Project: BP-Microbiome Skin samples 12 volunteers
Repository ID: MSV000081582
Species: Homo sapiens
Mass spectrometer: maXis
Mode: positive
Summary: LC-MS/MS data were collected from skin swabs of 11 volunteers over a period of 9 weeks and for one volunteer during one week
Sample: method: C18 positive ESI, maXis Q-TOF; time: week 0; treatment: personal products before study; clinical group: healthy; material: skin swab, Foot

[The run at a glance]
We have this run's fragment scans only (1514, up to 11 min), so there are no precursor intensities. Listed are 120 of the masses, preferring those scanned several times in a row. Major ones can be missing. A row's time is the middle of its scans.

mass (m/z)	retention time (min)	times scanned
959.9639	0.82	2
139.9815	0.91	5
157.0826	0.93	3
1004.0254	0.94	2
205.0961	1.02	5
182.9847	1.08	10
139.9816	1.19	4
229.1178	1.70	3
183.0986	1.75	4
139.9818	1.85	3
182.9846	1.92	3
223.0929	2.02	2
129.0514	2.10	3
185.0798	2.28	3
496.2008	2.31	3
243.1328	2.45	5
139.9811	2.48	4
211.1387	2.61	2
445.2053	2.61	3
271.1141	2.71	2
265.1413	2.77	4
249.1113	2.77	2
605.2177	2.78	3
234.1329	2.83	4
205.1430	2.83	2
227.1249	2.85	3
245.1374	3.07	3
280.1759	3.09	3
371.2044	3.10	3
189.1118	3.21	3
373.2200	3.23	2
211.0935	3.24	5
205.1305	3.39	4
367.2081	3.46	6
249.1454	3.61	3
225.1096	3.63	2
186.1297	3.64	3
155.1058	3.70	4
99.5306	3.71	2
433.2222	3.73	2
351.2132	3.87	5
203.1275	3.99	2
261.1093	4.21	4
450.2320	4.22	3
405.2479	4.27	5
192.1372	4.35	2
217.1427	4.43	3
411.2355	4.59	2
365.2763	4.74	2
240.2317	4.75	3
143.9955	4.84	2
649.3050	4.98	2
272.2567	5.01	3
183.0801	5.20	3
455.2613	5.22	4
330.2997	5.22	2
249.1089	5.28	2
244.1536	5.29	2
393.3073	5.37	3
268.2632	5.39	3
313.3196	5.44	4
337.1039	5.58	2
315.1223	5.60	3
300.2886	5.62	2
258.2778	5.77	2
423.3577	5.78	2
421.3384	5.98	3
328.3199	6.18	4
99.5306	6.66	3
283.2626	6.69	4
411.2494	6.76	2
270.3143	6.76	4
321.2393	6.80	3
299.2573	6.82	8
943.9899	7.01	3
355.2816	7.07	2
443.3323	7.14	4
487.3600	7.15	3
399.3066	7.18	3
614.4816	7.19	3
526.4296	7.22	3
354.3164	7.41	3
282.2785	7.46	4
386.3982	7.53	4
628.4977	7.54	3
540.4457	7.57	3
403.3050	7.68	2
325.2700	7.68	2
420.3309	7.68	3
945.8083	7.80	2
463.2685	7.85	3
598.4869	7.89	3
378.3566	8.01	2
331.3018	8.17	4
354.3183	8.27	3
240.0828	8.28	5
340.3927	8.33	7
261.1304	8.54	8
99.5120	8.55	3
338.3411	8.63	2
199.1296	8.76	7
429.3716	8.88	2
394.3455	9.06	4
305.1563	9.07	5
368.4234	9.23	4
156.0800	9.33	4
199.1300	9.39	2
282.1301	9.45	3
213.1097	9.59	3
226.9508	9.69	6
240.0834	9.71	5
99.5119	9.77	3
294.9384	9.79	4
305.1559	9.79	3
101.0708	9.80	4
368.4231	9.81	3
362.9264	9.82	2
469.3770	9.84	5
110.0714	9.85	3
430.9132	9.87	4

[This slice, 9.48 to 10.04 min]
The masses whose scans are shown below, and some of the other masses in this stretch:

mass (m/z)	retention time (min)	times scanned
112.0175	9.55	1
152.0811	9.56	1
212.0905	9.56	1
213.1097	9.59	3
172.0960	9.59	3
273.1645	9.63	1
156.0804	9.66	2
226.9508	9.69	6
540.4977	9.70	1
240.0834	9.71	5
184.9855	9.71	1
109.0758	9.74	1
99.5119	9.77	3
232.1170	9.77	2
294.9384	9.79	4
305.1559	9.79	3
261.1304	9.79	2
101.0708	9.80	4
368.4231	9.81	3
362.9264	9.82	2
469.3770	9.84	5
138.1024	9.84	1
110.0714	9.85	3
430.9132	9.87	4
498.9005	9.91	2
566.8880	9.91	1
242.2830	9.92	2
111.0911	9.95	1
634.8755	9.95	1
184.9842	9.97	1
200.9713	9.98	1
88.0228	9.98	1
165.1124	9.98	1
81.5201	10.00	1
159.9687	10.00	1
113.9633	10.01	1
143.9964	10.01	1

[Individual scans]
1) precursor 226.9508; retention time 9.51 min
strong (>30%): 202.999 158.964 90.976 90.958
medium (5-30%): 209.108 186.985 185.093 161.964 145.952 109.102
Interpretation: Reads as salt cluster ion. This scan alone may not settle the call. Confidence 0.78.

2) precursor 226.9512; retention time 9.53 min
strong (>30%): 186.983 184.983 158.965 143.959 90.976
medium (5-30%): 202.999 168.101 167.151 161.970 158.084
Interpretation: Reads as salt cluster ion. This scan alone may not settle the call. Confidence 0.78.

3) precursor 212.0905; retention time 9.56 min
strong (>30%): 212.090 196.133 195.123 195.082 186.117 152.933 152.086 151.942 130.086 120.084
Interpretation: Best ion formula, uncertain: C8H15NNaO4+. Another ion of the same compound would help confirm this. Some main peaks are unassigned, so the spectrum may be mixed.

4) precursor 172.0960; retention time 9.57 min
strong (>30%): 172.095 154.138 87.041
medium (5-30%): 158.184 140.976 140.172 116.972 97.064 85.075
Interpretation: Best ion formula, uncertain: C8H14NO3+. This scan alone may not settle the call.

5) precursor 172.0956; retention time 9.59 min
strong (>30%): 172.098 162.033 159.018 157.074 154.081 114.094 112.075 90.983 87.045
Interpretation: Best ion formula, uncertain: C8H14NO3+. This scan alone may not settle the call.

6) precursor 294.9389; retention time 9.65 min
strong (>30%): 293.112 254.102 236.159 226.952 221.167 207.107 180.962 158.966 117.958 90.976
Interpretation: Reads as salt cluster ion. This scan alone may not settle the call. Confidence 0.77.

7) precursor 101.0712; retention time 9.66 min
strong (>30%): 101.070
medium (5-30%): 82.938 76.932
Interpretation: Best ion formula, uncertain: C4H9N2O+.

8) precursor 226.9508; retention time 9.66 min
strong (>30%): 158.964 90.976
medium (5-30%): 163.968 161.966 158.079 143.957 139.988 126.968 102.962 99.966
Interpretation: Reads as salt cluster ion. This scan alone may not settle the call. Confidence 0.95.

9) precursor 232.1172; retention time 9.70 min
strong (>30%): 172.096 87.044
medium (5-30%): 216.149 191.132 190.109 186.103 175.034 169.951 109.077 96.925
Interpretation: Best ion formula, uncertain: C10H18NO5+.

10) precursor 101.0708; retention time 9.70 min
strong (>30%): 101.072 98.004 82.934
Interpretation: Best ion formula, uncertain: C4H9N2O+.

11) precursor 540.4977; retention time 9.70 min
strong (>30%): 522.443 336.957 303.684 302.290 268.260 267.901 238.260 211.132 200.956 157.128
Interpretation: Best ion formula, uncertain: C33H66NO4+. Some main peaks are unassigned, so the spectrum may be mixed.

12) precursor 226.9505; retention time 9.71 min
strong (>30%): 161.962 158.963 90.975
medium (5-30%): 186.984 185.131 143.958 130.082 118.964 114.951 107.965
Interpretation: Reads as salt cluster ion. This scan alone may not settle the call. Confidence 0.95.

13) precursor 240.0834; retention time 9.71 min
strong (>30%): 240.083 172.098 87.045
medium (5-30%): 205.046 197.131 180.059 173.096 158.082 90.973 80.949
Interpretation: Mass differences fit H2O + NH3 to 205.046. Low-mass fragments fit 87.045 C4H7O2+.

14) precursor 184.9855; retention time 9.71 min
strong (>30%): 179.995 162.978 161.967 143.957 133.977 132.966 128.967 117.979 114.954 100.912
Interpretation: Reads as inorganic or metal-containing ion. This scan alone may not settle the call. Confidence 0.78.

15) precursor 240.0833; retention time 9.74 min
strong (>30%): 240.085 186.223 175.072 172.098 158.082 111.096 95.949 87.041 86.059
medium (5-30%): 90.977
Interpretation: Low-mass fragments fit 86.059 C4H8NO+.

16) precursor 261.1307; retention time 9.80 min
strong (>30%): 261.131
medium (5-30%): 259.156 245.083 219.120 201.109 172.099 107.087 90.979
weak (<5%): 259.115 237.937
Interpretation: Mass differences fit C2H2O to 219.120, C2H4O2 to 201.109. Low-mass fragments fit 107.087 C8H11+.

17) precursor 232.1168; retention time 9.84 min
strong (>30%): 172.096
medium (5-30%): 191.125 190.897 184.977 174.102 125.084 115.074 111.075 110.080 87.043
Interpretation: Best ion formula, uncertain: C10H18NO5+. Another ion of the same compound would help confirm this.

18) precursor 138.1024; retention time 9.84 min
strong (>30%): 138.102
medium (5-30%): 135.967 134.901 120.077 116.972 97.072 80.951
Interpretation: Best ion formula, uncertain: C7H12N3+. This scan alone may not settle the call.

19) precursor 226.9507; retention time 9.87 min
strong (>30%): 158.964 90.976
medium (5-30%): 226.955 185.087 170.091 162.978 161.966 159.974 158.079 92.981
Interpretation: Reads as salt cluster ion. This scan alone may not settle the call. Confidence 0.95.

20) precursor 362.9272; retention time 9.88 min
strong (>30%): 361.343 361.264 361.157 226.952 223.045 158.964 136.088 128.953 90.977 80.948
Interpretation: Reads as salt cluster ion. This scan alone may not settle the call. Confidence 0.78.

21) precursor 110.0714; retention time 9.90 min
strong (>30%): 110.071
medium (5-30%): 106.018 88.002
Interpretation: C5H8N3+; most likely C5H7N3 as [M+H]+. No structure assigned.

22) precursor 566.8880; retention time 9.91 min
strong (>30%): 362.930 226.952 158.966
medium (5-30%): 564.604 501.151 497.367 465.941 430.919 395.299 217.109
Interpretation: Reads as salt cluster ion. This scan alone may not settle the call. Confidence 0.78.

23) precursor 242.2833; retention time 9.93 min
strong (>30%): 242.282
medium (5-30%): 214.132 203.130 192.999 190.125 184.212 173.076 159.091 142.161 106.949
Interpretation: Ion formula C16H36N+; adduct and structure open. This scan alone may not settle the call.

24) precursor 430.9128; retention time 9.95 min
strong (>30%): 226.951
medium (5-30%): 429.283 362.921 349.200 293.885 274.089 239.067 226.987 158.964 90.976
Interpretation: Reads as salt cluster ion. This scan alone may not settle the call. Confidence 0.78.

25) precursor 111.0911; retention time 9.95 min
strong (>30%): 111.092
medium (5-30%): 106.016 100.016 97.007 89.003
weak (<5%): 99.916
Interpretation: Best ion formula, uncertain: C6H11N2+. This scan alone may not settle the call.

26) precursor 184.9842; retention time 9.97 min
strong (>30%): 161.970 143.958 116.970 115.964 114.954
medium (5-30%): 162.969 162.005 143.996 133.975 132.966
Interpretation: Reads as inorganic or metal-containing ion. This scan alone may not settle the call. Confidence 0.78.

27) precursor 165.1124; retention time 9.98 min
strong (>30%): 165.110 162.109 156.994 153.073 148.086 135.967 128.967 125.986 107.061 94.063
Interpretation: Mass differences fit NH3 to 148.086.

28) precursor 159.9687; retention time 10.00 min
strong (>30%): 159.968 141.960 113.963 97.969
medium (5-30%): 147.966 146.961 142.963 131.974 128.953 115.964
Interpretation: Reads as inorganic or metal-containing ion. This scan alone may not settle the call. Confidence 0.78.

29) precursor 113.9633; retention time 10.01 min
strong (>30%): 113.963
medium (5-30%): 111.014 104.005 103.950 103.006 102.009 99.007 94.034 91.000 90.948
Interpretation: Reads as inorganic or metal-containing ion. This scan alone may not settle the call. Confidence 0.74.

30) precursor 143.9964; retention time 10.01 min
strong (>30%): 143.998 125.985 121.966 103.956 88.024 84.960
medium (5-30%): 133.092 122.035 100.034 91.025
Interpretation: Reads as inorganic or metal-containing ion. This scan alone may not settle the call. Confidence 0.77.

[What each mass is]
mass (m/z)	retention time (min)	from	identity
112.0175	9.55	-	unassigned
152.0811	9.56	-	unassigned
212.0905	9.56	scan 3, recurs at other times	tentatively C8H15NNaO4+ (the spectrum may be mixed) (perhaps background, or a peak's tail)
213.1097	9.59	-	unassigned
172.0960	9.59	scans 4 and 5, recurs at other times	tentatively C8H14NO3+ (perhaps background, or a peak's tail)
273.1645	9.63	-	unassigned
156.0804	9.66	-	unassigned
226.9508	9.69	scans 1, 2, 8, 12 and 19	probably a salt cluster ion
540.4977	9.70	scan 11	tentatively C33H66NO4+ (the spectrum may be mixed)
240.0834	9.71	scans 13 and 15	unassigned
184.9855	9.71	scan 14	probably an inorganic or metal-containing ion
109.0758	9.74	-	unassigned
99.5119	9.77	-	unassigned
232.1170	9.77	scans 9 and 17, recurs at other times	tentatively C10H18NO5+ (perhaps background, or a peak's tail)
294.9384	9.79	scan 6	probably a salt cluster ion
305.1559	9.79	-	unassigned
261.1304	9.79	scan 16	unassigned
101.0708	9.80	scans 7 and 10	tentatively C4H9N2O+
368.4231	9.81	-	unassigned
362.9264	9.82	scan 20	probably a salt cluster ion
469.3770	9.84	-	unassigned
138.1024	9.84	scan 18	tentatively C7H12N3+
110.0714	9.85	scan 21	probably C5H7N3 [M+H]+
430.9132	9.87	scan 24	probably a salt cluster ion
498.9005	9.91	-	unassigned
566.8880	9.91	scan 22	probably a salt cluster ion
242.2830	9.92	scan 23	probably C16H36N+
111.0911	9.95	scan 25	tentatively C6H11N2+
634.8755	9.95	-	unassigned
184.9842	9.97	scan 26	probably an inorganic or metal-containing ion
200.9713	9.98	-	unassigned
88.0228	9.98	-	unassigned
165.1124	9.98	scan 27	unassigned
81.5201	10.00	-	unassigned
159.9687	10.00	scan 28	probably an inorganic or metal-containing ion
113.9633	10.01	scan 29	probably an inorganic or metal-containing ion
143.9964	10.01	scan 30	probably an inorganic or metal-containing ion